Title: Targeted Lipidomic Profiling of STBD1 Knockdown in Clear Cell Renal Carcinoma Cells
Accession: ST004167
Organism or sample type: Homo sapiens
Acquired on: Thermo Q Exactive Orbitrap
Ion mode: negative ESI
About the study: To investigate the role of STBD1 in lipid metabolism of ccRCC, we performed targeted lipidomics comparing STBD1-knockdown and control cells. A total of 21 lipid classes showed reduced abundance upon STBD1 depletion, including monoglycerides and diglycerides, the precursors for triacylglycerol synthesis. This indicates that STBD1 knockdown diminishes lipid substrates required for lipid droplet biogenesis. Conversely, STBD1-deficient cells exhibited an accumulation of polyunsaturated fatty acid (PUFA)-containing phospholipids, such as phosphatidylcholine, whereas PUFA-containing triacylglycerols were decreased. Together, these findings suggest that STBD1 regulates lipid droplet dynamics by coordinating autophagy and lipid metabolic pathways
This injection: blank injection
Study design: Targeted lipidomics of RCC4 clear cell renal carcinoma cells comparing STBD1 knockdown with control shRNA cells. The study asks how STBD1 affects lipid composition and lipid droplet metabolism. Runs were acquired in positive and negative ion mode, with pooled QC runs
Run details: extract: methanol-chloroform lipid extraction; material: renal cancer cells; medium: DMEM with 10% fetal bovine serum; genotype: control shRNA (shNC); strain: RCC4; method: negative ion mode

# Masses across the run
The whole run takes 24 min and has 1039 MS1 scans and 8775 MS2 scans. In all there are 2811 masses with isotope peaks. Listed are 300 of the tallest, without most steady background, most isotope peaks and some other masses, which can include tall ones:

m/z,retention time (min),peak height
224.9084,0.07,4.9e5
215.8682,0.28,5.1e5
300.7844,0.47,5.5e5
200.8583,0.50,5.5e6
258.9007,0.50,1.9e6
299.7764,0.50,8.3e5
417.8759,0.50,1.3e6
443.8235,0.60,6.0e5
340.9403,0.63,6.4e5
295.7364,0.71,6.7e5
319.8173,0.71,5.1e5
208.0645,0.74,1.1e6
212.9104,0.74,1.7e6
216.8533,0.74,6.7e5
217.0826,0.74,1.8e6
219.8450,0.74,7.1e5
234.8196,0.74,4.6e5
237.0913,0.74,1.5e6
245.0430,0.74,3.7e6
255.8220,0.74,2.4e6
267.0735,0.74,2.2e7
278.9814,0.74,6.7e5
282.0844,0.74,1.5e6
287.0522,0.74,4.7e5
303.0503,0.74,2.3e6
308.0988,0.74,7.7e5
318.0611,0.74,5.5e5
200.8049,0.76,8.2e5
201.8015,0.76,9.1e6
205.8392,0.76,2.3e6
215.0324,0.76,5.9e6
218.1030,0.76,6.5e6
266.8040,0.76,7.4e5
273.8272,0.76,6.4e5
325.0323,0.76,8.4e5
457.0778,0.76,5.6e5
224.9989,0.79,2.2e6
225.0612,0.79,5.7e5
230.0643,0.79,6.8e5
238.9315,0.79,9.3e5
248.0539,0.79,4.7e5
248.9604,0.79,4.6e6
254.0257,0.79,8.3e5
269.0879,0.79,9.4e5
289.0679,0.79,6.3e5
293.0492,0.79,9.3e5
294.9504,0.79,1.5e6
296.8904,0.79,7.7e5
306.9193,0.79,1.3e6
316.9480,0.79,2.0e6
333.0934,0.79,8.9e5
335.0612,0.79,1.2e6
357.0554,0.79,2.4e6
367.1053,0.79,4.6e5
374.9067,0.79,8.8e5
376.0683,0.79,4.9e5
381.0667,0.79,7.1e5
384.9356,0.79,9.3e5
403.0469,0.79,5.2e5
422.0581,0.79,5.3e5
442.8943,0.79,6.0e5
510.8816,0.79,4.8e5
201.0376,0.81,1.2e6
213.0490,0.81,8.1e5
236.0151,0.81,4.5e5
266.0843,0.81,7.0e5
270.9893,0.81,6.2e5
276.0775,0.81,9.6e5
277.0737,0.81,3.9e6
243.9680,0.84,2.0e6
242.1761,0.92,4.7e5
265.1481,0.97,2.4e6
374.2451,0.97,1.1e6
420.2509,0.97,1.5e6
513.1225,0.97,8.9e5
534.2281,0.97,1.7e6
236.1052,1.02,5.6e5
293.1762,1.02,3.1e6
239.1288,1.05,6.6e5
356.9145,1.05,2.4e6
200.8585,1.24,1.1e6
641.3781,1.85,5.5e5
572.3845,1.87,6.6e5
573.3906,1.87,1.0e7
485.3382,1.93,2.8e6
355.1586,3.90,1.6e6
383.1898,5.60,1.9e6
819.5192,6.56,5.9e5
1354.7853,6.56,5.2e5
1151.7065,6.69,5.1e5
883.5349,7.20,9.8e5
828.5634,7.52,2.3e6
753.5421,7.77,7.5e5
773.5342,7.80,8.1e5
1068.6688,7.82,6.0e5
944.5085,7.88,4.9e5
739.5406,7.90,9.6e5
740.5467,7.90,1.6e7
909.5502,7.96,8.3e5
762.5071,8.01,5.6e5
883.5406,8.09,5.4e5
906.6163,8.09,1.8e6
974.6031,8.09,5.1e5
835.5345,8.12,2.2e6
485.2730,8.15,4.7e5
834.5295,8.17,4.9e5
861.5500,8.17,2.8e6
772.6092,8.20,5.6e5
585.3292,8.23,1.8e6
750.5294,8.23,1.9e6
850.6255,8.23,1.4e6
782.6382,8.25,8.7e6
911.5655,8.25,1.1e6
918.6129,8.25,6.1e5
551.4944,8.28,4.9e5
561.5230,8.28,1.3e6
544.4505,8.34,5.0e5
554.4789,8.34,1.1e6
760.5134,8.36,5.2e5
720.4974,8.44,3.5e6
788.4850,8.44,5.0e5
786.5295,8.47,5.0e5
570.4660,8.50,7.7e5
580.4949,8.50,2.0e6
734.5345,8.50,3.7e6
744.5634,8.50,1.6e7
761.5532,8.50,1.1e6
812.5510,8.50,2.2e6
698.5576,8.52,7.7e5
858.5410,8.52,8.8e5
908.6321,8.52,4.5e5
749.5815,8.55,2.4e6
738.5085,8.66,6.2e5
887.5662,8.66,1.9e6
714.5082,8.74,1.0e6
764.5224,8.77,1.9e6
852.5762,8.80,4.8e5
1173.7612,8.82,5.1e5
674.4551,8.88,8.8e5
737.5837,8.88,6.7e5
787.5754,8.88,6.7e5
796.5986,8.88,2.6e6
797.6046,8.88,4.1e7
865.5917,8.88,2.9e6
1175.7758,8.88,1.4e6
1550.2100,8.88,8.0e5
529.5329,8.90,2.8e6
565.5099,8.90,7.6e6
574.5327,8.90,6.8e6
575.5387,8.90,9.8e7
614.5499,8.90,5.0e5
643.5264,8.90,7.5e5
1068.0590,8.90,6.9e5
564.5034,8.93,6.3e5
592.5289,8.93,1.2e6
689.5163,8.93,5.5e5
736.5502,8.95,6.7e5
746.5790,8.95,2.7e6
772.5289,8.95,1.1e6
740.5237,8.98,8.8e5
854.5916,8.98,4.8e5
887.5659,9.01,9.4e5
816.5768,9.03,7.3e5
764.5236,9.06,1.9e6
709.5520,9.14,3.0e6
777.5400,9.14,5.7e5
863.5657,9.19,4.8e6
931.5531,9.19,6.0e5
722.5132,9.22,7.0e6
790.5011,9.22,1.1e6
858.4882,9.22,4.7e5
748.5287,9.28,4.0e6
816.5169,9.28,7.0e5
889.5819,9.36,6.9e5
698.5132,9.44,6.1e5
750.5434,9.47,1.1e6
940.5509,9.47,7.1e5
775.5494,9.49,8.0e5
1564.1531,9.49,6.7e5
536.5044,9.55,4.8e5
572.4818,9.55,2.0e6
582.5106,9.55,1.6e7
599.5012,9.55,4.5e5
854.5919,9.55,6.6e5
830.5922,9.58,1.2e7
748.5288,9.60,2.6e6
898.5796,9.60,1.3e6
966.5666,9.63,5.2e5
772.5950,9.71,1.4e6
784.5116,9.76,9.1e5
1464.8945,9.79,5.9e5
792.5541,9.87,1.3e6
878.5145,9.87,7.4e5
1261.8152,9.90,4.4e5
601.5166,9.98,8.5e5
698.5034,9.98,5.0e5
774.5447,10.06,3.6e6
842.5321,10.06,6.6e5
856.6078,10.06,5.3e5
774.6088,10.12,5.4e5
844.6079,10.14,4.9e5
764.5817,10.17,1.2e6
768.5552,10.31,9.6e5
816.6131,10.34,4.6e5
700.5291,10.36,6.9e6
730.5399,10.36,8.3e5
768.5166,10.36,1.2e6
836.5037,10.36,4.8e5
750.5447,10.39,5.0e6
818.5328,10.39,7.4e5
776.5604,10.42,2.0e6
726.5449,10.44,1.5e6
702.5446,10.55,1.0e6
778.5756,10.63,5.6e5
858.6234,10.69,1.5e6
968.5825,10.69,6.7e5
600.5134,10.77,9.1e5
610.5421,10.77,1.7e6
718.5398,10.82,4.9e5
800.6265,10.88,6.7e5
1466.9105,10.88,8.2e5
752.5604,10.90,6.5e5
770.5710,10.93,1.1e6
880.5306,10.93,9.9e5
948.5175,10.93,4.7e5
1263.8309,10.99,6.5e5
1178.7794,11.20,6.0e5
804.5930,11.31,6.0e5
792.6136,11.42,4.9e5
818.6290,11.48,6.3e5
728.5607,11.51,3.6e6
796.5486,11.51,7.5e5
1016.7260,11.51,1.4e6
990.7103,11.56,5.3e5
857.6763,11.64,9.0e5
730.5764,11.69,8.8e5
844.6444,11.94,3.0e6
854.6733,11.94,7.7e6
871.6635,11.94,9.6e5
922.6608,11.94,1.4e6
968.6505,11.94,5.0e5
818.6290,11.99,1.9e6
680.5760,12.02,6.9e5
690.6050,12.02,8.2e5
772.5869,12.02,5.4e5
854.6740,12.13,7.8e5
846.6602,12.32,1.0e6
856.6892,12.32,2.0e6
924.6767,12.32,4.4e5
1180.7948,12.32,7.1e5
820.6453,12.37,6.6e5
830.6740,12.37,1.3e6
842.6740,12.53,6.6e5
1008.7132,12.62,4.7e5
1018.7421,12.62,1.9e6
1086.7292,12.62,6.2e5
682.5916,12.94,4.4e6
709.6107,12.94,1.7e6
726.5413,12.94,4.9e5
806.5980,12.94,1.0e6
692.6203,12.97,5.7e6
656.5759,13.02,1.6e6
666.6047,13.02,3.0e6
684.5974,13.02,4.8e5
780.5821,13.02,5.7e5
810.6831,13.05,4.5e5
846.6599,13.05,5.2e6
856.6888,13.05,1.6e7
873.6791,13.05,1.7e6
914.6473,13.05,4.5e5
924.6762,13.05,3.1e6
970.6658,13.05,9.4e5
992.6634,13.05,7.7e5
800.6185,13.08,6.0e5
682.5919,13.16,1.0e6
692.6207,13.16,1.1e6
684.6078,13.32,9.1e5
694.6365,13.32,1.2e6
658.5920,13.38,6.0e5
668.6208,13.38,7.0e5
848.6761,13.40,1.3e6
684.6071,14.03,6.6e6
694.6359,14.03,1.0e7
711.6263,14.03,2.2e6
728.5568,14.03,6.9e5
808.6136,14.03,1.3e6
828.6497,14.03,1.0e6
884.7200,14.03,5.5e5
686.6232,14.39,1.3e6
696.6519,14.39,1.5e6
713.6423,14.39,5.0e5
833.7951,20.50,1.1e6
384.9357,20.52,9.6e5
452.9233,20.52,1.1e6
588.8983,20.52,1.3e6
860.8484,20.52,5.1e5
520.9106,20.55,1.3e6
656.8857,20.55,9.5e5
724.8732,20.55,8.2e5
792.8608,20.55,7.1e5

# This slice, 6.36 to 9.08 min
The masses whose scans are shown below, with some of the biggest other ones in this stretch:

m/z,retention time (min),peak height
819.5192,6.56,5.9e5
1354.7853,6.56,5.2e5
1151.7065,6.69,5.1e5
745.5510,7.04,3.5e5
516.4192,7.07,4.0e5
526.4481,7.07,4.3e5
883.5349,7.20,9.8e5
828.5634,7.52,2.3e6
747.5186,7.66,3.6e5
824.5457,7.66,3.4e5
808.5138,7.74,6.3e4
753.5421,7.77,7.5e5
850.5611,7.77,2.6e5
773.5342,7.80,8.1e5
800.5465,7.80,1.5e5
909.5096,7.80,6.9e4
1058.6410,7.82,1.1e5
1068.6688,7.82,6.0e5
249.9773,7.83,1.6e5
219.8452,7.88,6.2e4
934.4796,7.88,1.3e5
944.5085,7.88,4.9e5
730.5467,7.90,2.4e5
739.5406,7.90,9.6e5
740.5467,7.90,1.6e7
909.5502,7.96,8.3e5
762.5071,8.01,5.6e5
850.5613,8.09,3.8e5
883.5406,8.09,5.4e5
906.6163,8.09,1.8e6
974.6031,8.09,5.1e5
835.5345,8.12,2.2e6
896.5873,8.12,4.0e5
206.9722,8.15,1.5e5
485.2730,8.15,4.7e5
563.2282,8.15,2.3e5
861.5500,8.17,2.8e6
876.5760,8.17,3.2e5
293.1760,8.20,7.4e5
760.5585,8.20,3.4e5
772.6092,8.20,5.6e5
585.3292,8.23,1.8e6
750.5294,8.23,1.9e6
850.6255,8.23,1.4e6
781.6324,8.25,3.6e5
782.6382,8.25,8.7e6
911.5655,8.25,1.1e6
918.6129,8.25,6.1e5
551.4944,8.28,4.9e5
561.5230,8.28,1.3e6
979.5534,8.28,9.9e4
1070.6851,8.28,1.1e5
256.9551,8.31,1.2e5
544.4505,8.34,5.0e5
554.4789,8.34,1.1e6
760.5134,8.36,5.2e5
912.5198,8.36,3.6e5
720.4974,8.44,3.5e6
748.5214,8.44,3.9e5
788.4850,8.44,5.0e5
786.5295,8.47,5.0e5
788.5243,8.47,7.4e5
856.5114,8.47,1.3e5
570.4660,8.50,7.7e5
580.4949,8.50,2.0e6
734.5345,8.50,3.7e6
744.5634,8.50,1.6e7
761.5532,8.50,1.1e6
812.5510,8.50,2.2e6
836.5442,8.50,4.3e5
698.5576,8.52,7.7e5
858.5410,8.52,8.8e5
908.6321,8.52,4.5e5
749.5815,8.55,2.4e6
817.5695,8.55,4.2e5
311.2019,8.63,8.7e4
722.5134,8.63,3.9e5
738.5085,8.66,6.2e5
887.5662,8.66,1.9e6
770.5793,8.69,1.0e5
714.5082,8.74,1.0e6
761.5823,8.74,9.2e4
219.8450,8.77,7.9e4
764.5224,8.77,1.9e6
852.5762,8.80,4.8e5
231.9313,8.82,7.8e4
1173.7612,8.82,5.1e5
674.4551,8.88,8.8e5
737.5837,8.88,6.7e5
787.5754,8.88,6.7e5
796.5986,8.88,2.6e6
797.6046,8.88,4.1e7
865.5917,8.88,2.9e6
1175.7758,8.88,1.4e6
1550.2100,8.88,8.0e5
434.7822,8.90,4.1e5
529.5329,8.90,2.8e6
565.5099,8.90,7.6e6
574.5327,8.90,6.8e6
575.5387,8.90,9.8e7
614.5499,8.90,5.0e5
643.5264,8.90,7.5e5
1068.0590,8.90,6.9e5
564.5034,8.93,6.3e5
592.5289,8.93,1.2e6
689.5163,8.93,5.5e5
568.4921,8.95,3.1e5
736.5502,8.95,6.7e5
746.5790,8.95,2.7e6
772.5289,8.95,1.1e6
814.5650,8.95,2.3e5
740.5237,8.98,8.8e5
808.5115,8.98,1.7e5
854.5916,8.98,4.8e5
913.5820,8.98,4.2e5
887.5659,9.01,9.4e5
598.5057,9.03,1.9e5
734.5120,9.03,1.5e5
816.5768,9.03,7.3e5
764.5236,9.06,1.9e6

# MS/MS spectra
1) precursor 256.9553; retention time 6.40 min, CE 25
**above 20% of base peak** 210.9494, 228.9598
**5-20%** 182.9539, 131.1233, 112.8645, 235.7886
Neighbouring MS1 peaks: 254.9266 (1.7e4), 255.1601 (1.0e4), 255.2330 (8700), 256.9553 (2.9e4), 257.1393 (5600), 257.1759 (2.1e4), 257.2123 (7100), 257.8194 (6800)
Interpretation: Likely inorganic or metal-containing ion. The spectrum may be mixed.

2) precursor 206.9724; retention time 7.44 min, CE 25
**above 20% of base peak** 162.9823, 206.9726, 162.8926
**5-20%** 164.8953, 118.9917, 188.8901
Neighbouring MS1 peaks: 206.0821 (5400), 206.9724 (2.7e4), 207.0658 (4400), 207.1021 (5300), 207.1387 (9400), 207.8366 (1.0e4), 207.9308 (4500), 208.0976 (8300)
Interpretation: Likely inorganic or metal-containing ion.

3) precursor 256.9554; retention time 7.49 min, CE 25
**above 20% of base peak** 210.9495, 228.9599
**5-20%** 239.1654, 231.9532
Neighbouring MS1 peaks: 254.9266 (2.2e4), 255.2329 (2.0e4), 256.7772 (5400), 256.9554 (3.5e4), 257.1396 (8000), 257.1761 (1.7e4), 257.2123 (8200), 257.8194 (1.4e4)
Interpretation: Likely inorganic or metal-containing ion. The spectrum may be mixed.

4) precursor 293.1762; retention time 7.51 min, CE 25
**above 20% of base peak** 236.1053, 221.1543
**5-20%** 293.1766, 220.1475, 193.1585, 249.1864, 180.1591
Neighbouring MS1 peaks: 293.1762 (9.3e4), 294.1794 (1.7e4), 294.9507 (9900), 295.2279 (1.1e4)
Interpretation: C17H25O4-; most likely C17H26O4 as [M-H]-. No structure assigned.
Ranked candidates for C17H26O4 [M-H]-: CC(C)(C)C1=CC(O)(CCC(=O)O)C=C(C(C)(C)C)C1=O 36%; CCOC(=O)C1=CC(O)(C(C)(C)C)C(=O)C(C(C)(C)C)=C1 4%; (3,5-ditert-butyl-4-hydroxyphenyl) 3-hydroxypropanoate, CC(C)(C)c1cc(OC(=O)CCO)cc(C(C)(C)C)c1O 4%; not listed 56%
Assigned peaks: 293.1766 = C17H25O4- (precursor); 249.1864 = C16H25O2- (loss of CO2); 236.1053 = C13H16O4-•; 221.1543 = C14H21O2- (loss of C3H4O2); 220.1475 = C14H20O2-•

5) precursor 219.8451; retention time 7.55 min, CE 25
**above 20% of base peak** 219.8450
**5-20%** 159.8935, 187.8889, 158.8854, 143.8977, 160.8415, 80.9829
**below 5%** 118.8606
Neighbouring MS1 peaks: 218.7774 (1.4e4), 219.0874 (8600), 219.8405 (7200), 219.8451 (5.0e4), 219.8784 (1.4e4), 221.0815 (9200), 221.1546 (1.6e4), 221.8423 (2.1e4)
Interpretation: Likely inorganic or metal-containing ion.

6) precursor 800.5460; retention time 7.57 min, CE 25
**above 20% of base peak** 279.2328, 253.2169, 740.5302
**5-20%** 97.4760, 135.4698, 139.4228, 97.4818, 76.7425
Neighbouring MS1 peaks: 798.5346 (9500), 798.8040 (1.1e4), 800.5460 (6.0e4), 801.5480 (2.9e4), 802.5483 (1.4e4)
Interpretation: C43H79NO10P-; most likely C42H78NO8P as [M+HCOO]-. No structure assigned. Likely class: Glycerophospholipids.
Assigned peaks: 279.2328 = C18H31O2-; 253.2169 = C16H29O2-

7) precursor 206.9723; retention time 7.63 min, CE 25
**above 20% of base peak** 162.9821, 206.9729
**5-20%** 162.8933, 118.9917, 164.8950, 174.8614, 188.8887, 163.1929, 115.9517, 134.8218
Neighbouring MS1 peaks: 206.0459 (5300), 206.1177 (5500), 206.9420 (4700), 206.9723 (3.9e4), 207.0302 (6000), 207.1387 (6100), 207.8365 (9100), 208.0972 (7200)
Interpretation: Likely inorganic or metal-containing ion.

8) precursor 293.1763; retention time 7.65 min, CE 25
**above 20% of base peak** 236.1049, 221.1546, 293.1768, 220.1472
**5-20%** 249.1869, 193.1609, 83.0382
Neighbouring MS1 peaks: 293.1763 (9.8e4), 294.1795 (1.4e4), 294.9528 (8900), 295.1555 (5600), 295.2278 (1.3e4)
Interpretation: C17H25O4-; most likely C17H26O4 as [M-H]-. No structure assigned.
Ranked candidates for C17H26O4 [M-H]-: CC(C)(C)C1=CC(O)(CCC(=O)O)C=C(C(C)(C)C)C1=O 36%; CCOC(=O)C1=CC(O)(C(C)(C)C)C(=O)C(C(C)(C)C)=C1 4%; (3,5-ditert-butyl-4-hydroxyphenyl) 3-hydroxypropanoate, CC(C)(C)c1cc(OC(=O)CCO)cc(C(C)(C)C)c1O 4%; not listed 56%
Assigned peaks: 293.1768 = C17H25O4- (precursor); 249.1869 = C16H25O2- (loss of CO2); 236.1049 = C13H16O4-•; 221.1546 = C14H21O2- (loss of C3H4O2); 220.1472 = C14H20O2-•

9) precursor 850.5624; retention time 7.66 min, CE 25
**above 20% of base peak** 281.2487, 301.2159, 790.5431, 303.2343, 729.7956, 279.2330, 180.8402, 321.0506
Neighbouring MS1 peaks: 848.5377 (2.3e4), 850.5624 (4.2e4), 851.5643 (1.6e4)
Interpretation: [M+HCOO]- of PC 38:6, C46H80NO8P (rule-based lipid annotation).
Assigned peaks: 281.2487 = C18H33O2-; 279.2330 = C18H31O2-

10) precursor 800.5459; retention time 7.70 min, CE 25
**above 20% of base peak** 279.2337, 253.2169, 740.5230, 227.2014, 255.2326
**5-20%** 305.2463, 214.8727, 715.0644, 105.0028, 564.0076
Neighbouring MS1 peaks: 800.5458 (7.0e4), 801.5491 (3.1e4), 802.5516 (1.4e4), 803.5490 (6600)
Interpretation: PC 16:1_18:2, C42H78NO8P, [M+HCOO]-; phosphatidylcholine by its class-specific fragments. Double-bond positions are not determined.
Assigned peaks: 740.5230 = C41H75NO8P- (loss of C2H4O2); 279.2337 = C18H31O2-; 255.2326 = C16H31O2-; 253.2169 = C16H29O2-; 227.2014 = C14H27O2-

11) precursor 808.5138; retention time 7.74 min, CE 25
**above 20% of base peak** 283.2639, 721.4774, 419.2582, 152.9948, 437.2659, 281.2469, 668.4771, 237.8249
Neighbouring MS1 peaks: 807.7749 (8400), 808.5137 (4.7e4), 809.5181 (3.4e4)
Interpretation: [M-H]- of PS 38:5, C44H76NO10P.

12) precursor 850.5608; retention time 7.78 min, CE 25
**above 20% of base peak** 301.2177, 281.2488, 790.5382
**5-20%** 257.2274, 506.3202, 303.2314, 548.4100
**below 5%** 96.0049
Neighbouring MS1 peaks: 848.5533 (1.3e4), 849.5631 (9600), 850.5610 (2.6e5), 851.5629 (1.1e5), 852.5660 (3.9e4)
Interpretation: Level 3: PC 18:1_20:5 | C46H80NO8P | [M+HCOO]-.
Assigned peaks: 790.5382 = C45H77NO8P- (loss of C2H4O2); 301.2177 = C20H29O2-; 281.2488 = C18H33O2-; 257.2274 = C19H29-

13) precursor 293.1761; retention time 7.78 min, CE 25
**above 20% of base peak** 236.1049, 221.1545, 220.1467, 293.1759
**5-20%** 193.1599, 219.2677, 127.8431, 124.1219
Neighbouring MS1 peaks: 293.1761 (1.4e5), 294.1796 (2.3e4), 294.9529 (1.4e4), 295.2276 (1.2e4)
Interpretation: Composition C17H25O4-; not identified further.
Assigned peaks: 293.1759 = C17H25O4- (precursor); 236.1049 = C13H16O4-•; 221.1545 = C14H21O2- (loss of C3H4O2); 220.1467 = C14H20O2-•; 193.1599 = C13H21O- (loss of C4H4O3)

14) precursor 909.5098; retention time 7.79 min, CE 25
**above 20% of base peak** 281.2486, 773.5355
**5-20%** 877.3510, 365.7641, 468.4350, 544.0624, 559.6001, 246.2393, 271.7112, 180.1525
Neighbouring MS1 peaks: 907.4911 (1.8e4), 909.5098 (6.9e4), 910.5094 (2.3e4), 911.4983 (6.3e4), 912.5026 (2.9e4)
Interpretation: Best ion formula, uncertain: C46H77F3O12P-.
Assigned peaks: 281.2486 = C18H33O2-

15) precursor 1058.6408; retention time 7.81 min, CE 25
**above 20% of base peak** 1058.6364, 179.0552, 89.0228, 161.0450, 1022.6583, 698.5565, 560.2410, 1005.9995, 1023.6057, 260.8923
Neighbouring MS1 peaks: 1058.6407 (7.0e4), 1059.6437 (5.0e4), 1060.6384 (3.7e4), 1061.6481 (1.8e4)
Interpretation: Best ion formula, uncertain: C52H97ClNO18-. This ion alone may not settle the call.

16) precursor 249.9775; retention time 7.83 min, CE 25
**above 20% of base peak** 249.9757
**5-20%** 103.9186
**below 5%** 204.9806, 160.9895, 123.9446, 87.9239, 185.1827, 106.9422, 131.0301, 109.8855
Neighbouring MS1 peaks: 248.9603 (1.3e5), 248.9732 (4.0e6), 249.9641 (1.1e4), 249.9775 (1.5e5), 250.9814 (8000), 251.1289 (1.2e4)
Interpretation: Likely inorganic or metal-containing ion.

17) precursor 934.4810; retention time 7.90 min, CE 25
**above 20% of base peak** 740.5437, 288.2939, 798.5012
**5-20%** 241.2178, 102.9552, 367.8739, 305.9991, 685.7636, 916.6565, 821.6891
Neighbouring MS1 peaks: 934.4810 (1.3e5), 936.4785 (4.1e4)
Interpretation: Likely salt cluster ion: C2H4N2O10Cl12Na13-.

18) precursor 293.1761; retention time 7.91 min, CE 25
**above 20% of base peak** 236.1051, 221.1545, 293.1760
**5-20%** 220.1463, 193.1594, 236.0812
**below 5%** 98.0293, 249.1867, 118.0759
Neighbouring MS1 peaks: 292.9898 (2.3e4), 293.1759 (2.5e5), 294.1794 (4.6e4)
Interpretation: Composition C17H25O4-; not identified further.
Assigned peaks: 293.1760 = C17H25O4- (precursor); 236.1051 = C13H16O4-•; 221.1545 = C14H21O2- (loss of C3H4O2); 220.1463 = C14H20O2-•; 193.1594 = C13H21O- (loss of C4H4O3)

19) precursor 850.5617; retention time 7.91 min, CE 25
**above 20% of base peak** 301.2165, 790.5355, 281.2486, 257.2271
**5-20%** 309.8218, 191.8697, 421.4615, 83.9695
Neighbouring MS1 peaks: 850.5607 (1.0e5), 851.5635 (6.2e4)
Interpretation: phosphatidylcholine; PC 18:1_20:5; C46H80NO8P; [M+HCOO]-. Double-bond positions are not determined.
Assigned peaks: 301.2165 = C20H29O2-; 281.2486 = C18H33O2-; 257.2271 = C19H29-

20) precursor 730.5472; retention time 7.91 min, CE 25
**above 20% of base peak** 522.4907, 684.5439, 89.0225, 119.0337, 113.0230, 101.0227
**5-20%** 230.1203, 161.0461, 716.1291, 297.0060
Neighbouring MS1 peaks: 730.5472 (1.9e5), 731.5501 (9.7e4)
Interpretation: Best ion formula, uncertain: C40H76NO10-.

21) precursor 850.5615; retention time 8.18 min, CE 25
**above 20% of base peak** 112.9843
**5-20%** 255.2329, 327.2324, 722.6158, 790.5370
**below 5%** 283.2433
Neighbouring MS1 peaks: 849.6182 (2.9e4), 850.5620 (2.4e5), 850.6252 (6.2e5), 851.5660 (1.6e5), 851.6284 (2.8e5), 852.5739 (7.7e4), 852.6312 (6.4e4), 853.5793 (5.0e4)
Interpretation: Composition C47H81NO10P-; not identified further. A better scan would help confirm this. Some main peaks are unassigned, so the spectrum may be mixed. The spectrum may be mixed.

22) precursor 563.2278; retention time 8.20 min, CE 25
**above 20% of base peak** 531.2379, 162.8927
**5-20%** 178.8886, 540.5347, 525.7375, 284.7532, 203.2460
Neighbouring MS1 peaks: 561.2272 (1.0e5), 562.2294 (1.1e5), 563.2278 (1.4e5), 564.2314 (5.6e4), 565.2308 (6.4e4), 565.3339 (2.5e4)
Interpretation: Formula candidates: C32H35O9- 0.11.

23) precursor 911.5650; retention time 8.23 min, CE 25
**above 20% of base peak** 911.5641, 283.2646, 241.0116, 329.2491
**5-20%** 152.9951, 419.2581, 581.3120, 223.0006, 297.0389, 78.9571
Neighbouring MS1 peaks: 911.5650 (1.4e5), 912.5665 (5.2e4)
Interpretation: The fragments point to phosphatidylinositol: PI 18:0_22:5, C49H85O13P, [M-H]-.
Assigned peaks: 911.5641 = C49H84O13P- (precursor); 419.2581 = C28H35O3-; 329.2491 = C22H33O2-; 297.0389 = C9H14O9P-; 283.2646 = C18H35O2-; 241.0116 = C6H10O8P-; 223.0006 = C6H8O7P-; 152.9951 = C3H6O5P-

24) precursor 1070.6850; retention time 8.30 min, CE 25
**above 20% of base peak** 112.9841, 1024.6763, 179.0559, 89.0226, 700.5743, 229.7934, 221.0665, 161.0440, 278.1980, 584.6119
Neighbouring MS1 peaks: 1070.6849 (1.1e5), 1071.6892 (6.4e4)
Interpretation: Composition C53H100NO20-; not identified further. A better scan would help confirm this. Some main peaks are unassigned, so the spectrum may be mixed.

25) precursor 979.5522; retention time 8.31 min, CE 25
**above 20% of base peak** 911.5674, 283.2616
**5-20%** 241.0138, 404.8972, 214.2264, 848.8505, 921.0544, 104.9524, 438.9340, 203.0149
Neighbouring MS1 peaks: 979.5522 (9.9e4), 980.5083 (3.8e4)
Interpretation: Comes out with scan 23, and the two masses fit one molecule, C49H85O13P, as [M-H]- there and [M-H+HCOONa]- here. So this ion is probably C50H85NaO15P-.

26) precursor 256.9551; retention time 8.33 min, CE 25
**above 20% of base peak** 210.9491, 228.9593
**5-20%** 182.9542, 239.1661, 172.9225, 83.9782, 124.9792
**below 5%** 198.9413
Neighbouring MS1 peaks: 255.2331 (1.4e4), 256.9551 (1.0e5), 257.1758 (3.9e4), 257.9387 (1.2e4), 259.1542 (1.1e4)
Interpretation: Likely inorganic or metal-containing ion.

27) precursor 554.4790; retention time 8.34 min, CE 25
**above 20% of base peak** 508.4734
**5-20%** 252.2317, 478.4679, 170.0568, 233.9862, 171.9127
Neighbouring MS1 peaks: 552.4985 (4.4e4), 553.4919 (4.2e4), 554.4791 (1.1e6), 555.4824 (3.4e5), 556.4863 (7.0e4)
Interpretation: Composition C33H64NO5-; not identified further. Likely class: Sphingolipids. A better scan would help confirm this.
Assigned peaks: 508.4734 = C32H62NO3- (loss of CH2O2)

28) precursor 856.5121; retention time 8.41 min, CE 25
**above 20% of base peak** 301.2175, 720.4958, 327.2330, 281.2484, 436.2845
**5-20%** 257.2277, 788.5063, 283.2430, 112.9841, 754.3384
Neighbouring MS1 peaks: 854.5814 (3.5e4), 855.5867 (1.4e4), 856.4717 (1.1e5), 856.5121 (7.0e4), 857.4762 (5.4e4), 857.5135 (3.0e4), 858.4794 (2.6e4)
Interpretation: Probably PE 40:7, C45H76NO8P, as [M-H+HCOONa]-. This ion alone may not settle the call. The spectrum may be mixed.
Assigned peaks: 327.2330 = C22H31O2-; 301.2175 = C20H29O2-; 283.2430 = C21H31-; 281.2484 = C18H33O2-; 257.2277 = C19H29-

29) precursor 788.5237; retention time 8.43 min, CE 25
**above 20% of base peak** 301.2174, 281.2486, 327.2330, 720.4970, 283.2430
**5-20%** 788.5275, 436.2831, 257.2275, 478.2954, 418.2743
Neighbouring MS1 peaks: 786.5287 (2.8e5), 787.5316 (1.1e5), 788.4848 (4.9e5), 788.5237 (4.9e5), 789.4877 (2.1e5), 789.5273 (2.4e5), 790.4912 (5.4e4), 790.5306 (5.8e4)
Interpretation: Comes out with scan 28, and the two masses fit one molecule, C45H76NO8P, as [M-H+HCOONa]- there and [M-H]- here. Level 3: PE 18:1_22:6 | C45H76NO8P | [M-H]-.
Assigned peaks: 788.5275 = C45H75NO8P- (precursor); 720.4970 = C41H71NO7P- (loss of C4H4O); 478.2954 = C30H40NO4-; 436.2831 = C21H43NO6P-; 418.2743 = C28H36NO2-; 327.2330 = C22H31O2-; 301.2174 = C20H29O2-; 283.2430 = C21H31-; 281.2486 = C18H33O2-; 257.2275 = C19H29-

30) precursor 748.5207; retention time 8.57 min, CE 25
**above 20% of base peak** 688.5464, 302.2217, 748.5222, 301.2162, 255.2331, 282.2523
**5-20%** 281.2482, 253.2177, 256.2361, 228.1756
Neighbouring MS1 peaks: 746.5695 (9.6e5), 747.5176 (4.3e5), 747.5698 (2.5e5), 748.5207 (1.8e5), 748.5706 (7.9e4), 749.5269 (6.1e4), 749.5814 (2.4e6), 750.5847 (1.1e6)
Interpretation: Composition C40H76O10P-; not identified further. What was isolated is the M+1 isotope of that ion.

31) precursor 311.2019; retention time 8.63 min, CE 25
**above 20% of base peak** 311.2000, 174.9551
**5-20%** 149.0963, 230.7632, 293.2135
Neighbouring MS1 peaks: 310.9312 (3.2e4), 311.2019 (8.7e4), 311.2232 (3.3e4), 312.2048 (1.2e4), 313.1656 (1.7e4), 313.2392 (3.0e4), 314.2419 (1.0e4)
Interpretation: Best ion formula, uncertain: C21H27O2-.

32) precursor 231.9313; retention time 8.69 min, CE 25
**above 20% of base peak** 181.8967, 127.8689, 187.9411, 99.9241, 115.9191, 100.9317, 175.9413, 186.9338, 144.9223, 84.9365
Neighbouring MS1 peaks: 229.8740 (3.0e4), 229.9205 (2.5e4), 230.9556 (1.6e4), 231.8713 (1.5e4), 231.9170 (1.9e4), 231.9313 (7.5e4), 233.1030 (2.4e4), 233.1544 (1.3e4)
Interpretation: Likely inorganic or metal-containing ion.

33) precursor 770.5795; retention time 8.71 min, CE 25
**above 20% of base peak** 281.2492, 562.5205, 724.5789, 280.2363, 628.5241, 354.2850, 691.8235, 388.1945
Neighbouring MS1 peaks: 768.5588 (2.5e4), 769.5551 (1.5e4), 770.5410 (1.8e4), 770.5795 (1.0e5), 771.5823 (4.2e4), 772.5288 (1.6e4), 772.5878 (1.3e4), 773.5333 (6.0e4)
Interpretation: Probably HexCer 36:2;O2, C42H79NO8, as [M+HCOO]-.

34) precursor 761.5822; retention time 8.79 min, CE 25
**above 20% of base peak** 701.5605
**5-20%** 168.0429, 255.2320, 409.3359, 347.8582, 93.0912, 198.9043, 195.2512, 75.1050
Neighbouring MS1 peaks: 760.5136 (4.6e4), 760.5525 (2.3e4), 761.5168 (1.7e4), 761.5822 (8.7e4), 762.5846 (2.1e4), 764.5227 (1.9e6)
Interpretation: [M+HCOO]- of SM 35:1;O2, C40H81N2O6P (rule-based lipid annotation). Only the total of carbons and double bonds is known.
Assigned peaks: 701.5605 = C39H78N2O6P- (loss of C2H4O2); 255.2320 = C16H31O2-; 168.0429 = C4H11NO4P-

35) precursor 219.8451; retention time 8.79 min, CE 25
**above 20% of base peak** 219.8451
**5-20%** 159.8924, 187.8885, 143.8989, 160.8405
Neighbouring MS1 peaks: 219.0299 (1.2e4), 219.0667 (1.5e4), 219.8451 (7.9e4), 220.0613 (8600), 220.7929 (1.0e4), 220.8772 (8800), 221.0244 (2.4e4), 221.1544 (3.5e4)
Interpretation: Likely inorganic or metal-containing ion.

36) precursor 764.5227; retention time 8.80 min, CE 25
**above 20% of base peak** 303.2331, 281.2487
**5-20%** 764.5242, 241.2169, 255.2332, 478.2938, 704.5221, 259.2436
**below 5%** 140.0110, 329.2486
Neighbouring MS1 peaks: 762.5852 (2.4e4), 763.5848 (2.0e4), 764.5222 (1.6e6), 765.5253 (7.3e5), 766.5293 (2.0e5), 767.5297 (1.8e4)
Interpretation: phosphatidylethanolamine; PE 18:1_20:4; C43H76NO8P; [M-H]-.
Assigned peaks: 764.5242 = C43H75NO8P- (precursor); 478.2938 = C23H45NO7P-; 303.2331 = C20H31O2-; 281.2487 = C18H33O2-; 259.2436 = C19H31-; 255.2332 = C16H31O2-; 241.2169 = C15H29O2-; 140.0110 = C2H7NO4P-

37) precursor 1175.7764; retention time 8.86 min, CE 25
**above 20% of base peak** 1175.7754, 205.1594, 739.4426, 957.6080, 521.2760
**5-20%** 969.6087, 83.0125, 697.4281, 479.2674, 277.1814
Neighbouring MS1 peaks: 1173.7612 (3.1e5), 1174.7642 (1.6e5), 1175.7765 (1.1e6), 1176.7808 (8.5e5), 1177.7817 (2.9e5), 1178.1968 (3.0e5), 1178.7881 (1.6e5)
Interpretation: Formula C73H108O12, ion [M-H]-. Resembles Antioxidant 1010 (CC(C)(C)c1cc(CCC(=O)OCC(COC(=O)CCc2cc(C(C)(C)C)c(O)c(C(C)(C)C)c2)(COC(=O)CCc2cc(C(C)(C)C)c(O)c(C(C)(C)C)c2)COC(=O)CCc2cc(C(C)(C)C)c(O)c(C(C)(C)C)c2)cc(C(C)(C)C)c1O) but not peak for peak; possibly an isomer. Compound class: Organic acids and derivatives / Carboxylic acids and derivatives.
Assigned peaks: 1175.7754 = C73H107O12- (precursor); 969.6087 = C59H85O11-; 957.6080 = C58H85O11-; 739.4426 = C43H63O10-; 697.4281 = C48H57O4-; 277.1814 = C17H25O3-; 205.1594 = C14H21O-

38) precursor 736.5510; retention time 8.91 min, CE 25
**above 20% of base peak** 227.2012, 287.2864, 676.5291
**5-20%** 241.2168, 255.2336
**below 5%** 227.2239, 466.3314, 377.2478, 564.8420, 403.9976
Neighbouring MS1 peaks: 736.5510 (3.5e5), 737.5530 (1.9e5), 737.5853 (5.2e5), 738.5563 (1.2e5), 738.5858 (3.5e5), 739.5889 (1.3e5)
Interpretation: A weak lead: PC O-30:0, C38H78NO7P, [M+HCOO]-.
Assigned peaks: 676.5291 = C37H75NO7P- (loss of C2H4O2); 466.3314 = C23H49NO6P-; 255.2336 = C16H31O2-; 241.2168 = C15H29O2-; 227.2012 = C14H27O2-

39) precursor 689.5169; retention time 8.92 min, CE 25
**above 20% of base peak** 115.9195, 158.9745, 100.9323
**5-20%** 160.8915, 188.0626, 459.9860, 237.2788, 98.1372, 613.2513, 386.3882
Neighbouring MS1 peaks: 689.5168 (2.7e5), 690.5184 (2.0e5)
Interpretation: Likely inorganic or metal-containing ion.

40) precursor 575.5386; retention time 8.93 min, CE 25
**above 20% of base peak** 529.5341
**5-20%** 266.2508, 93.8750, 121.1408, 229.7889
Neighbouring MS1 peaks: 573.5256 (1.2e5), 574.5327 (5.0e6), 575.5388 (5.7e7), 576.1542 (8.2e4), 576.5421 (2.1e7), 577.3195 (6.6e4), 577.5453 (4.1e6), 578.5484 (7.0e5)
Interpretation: Likely inorganic or metal-containing ion.

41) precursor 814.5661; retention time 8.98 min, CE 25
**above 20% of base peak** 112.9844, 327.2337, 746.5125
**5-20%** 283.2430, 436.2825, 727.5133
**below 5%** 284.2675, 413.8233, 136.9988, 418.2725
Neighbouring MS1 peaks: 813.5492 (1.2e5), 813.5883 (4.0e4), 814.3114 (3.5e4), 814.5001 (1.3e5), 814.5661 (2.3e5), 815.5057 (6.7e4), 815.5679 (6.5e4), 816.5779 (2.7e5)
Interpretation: Composition C42H81NNaO12-; not identified further. This ion alone may not settle the call.

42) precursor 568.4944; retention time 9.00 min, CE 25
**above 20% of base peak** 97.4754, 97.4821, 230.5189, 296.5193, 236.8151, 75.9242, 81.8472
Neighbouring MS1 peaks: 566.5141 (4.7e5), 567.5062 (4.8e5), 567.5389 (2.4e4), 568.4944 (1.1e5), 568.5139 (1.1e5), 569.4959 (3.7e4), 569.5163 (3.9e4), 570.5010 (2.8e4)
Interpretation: Best ion formula, uncertain: C34H66NO5-. A better scan would help confirm this. Some main peaks are unassigned, so the spectrum may be mixed. The spectrum may be mixed.

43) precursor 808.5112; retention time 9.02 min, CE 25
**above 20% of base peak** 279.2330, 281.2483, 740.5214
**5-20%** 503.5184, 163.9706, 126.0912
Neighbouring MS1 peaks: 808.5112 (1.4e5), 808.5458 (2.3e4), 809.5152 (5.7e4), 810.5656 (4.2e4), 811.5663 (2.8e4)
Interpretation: Probably PE 36:3, C41H76NO8P, as [M-H+HCOONa]-. This ion alone may not settle the call.
Assigned peaks: 281.2483 = C18H33O2-; 279.2330 = C18H31O2-

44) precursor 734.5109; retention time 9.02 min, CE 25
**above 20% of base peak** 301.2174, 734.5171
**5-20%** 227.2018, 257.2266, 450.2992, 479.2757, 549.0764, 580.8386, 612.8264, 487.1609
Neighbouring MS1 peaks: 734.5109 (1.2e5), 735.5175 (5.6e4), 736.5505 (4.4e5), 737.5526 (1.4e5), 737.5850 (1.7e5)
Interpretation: Best ion formula, uncertain: C42H73NO7P-.
Assigned peaks: 734.5171 = C42H73NO7P- (precursor); 450.2992 = C22H45NO6P-; 301.2174 = C20H29O2-; 257.2266 = C19H29-; 227.2018 = C14H27O2-

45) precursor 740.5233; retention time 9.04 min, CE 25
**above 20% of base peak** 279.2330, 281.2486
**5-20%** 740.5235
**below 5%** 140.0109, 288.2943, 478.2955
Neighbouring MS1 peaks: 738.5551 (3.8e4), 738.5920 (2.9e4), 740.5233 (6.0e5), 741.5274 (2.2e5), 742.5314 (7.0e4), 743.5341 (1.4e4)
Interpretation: Comes out with scan 43, and together they fit one molecule, C41H76NO8P, as [M-H+HCOONa]- there and [M-H]- here. [M-H]- of PE 18:1_18:2, C41H76NO8P (rule-based lipid annotation).
Assigned peaks: 740.5235 = C41H75NO8P- (precursor); 281.2486 = C18H33O2-; 279.2330 = C18H31O2-

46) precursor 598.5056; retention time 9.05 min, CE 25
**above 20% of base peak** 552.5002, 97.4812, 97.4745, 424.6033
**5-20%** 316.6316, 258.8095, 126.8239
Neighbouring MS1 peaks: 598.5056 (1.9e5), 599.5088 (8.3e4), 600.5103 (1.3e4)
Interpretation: Composition C35H68NO6-; not identified further. A better scan would help confirm this. Some main peaks are unassigned, so the spectrum may be mixed.

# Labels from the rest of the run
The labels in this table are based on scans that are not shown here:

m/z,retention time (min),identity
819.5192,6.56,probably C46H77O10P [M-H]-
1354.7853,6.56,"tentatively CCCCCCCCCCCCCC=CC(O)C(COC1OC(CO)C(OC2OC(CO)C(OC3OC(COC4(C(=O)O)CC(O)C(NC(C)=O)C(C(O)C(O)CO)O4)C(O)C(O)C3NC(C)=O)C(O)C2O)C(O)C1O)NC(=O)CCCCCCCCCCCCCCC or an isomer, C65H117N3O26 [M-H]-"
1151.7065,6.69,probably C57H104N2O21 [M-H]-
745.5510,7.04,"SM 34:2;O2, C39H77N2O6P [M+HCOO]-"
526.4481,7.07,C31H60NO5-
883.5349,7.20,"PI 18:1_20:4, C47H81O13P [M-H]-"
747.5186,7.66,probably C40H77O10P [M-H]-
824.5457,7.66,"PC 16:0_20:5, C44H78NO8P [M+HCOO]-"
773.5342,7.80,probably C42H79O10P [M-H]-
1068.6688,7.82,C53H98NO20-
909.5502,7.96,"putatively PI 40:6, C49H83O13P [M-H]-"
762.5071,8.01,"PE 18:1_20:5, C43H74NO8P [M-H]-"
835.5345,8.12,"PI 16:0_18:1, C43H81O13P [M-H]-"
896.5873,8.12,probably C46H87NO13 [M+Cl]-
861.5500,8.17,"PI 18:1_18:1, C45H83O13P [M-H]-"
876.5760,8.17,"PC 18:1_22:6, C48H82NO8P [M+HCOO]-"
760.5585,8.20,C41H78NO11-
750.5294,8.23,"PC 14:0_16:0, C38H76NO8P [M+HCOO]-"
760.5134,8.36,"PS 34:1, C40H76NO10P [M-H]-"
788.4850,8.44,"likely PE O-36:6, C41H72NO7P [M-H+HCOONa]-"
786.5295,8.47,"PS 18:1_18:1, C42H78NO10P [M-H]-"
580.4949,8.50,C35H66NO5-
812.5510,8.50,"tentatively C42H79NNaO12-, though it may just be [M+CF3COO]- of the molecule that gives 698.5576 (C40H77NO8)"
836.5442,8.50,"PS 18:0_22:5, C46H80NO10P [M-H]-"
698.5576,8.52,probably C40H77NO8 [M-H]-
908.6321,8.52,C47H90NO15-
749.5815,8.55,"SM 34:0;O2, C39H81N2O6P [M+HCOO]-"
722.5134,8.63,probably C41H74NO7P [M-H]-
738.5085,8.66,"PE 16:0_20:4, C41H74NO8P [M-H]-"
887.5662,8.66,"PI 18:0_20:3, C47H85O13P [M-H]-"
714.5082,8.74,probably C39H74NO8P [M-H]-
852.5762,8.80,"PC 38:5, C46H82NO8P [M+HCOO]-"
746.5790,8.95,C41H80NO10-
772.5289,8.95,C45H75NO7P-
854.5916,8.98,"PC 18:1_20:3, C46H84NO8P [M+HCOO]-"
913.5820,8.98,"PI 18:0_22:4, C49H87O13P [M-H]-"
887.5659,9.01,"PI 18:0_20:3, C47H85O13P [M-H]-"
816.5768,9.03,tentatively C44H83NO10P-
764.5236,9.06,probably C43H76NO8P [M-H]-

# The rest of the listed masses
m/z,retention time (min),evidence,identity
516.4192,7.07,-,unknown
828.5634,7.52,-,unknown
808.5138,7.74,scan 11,"likely PS 38:5, C44H76NO10P [M-H]-"
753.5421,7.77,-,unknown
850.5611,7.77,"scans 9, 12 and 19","PC 38:6, C46H80NO8P [M+HCOO]-"
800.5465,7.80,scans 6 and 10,"PC 16:1_18:2, C42H78NO8P [M+HCOO]-"
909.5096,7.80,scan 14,tentatively C46H77F3O12P-
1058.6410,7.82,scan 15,tentatively C52H97ClNO18-
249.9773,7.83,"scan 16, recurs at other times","probably an inorganic or metal-containing ion (perhaps background, or a peak's tail)"
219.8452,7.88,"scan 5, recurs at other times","probably an inorganic or metal-containing ion (perhaps background, or a peak's tail)"
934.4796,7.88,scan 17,probably a salt cluster ion
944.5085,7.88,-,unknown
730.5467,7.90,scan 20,tentatively C40H76NO10-
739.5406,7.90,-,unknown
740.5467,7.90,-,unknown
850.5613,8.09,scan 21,probably C47H81NO10P- (the spectrum may be mixed)
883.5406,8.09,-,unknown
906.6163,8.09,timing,probably [M+HCOO]- of the molecule that gives 896.5873 (C46H87NO13)
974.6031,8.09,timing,probably [M+CF3COO]- of the molecule that gives 896.5873 (C46H87NO13)
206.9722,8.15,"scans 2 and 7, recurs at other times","probably an inorganic or metal-containing ion (perhaps background, or a peak's tail)"
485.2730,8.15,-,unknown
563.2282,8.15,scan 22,unknown
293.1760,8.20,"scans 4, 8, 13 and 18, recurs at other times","probably C17H26O4 [M-H]- (perhaps background, or a peak's tail)"
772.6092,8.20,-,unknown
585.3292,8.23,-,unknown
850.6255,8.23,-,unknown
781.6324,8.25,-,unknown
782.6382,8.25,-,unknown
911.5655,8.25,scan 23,"PI 18:0_22:5, C49H85O13P [M-H]-"
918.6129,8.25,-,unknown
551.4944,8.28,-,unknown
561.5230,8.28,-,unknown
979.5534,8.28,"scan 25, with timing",probably [M-H+HCOONa]- of the molecule that gives 911.5655 (PI 18:0_22:5)
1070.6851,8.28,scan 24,probably C53H100NO20- (the spectrum may be mixed)
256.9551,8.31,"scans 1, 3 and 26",probably an inorganic or metal-containing ion
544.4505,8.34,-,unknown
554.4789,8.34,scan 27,probably C33H64NO5-
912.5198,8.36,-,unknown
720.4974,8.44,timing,probably [M-H]- of the molecule that gives 788.4850 (likely PE O-36:6)
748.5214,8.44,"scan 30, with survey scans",probably an isotope peak of 747.5182
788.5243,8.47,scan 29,"PE 18:1_22:6, C45H76NO8P [M-H]-"
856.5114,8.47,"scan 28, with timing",probably [M-H+HCOONa]- of the molecule that gives 788.5243 (PE 18:1_22:6)
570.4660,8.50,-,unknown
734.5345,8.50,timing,probably [M+Cl]- of the molecule that gives 698.5576 (C40H77NO8)
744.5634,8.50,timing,probably [M+HCOO]- of the molecule that gives 698.5576 (C40H77NO8)
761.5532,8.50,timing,probably [M+NO3]- of the molecule that gives 698.5576 (C40H77NO8)
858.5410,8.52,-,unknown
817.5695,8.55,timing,probably [M+HCOO+HCOONa]- of the molecule that gives 749.5815 (SM 34:0;O2)
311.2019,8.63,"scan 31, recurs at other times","tentatively C21H27O2- (perhaps background, or a peak's tail)"
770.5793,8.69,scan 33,"likely HexCer 36:2;O2, C42H79NO8 [M+HCOO]-"
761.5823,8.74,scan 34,"SM 35:1;O2, C40H81N2O6P [M+HCOO]-"
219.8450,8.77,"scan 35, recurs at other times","probably an inorganic or metal-containing ion (perhaps background, or a peak's tail)"
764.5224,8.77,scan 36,"PE 18:1_20:4, C43H76NO8P [M-H]-"
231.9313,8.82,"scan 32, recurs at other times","probably an inorganic or metal-containing ion (perhaps background, or a peak's tail)"
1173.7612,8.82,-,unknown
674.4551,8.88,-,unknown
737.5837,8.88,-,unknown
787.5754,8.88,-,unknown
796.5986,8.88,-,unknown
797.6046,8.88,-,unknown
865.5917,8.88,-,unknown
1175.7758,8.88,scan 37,"tentatively Antioxidant 1010 or an isomer, C73H108O12 [M-H]-, usually a lab contaminant"
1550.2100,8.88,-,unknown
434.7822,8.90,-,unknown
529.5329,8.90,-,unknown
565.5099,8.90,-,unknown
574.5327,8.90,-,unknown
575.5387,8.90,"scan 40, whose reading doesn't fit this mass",unknown
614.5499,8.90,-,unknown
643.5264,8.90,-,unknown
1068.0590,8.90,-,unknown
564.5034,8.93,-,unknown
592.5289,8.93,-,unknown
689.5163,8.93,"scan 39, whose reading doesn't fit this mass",unknown
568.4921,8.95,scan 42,tentatively C34H66NO5- (the spectrum may be mixed)
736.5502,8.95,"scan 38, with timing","tentatively PC O-30:0, C38H78NO7P [M+HCOO]-, though it may just be [M+Cl]- of the molecule that gives 746.5790 (C40H79NO8)"
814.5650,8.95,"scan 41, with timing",probably [M+HCOO+HCOONa]- of the molecule that gives 746.5790 (C40H79NO8)
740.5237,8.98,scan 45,"PE 18:1_18:2, C41H76NO8P [M-H]-"
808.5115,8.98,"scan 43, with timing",probably [M-H+HCOONa]- of the molecule that gives 740.5237 (PE 18:1_18:2)
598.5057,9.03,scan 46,probably C35H68NO6- (the spectrum may be mixed)
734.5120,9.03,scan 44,tentatively C42H73NO7P-

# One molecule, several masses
- At 8.12 min, 3 masses probably come from one molecule, C46H87NO13: 896.5873 [M+Cl]-, 906.6163 [M+HCOO]- and 974.6031 [M+CF3COO]-.
- At 8.25 min, 2 masses probably come from one molecule, PI 18:0_22:5 (C49H85O13P): 911.5655 [M-H]- and 979.5534 [M-H+HCOONa]-.
- At 8.44 min, 2 masses probably come from one molecule, likely PE O-36:6 (C41H72NO7P): 788.4850 [M-H+HCOONa]- and 720.4974 [M-H]-.
- At 8.47 min, 2 masses probably come from one molecule, PE 18:1_22:6 (C45H76NO8P): 788.5243 [M-H]- and 856.5114 [M-H+HCOONa]-.
- At 8.52 min, 4 masses probably come from one molecule, C40H77NO8: 698.5576 [M-H]-, 744.5634 [M+HCOO]-, 734.5345 [M+Cl]- and 761.5532 [M+NO3]-.
- At 8.55 min, 2 masses probably come from one molecule, SM 34:0;O2 (C39H81N2O6P): 749.5815 [M+HCOO]- and 817.5695 [M+HCOO+HCOONa]-.
- At 8.95 min, 2 masses probably come from one molecule, C40H79NO8: 746.5790 [M+HCOO]- and 814.5650 [M+HCOO+HCOONa]-.
- At 8.98 min, 2 masses probably come from one molecule, PE 18:1_18:2 (C41H76NO8P): 740.5237 [M-H]- and 808.5115 [M-H+HCOONa]-.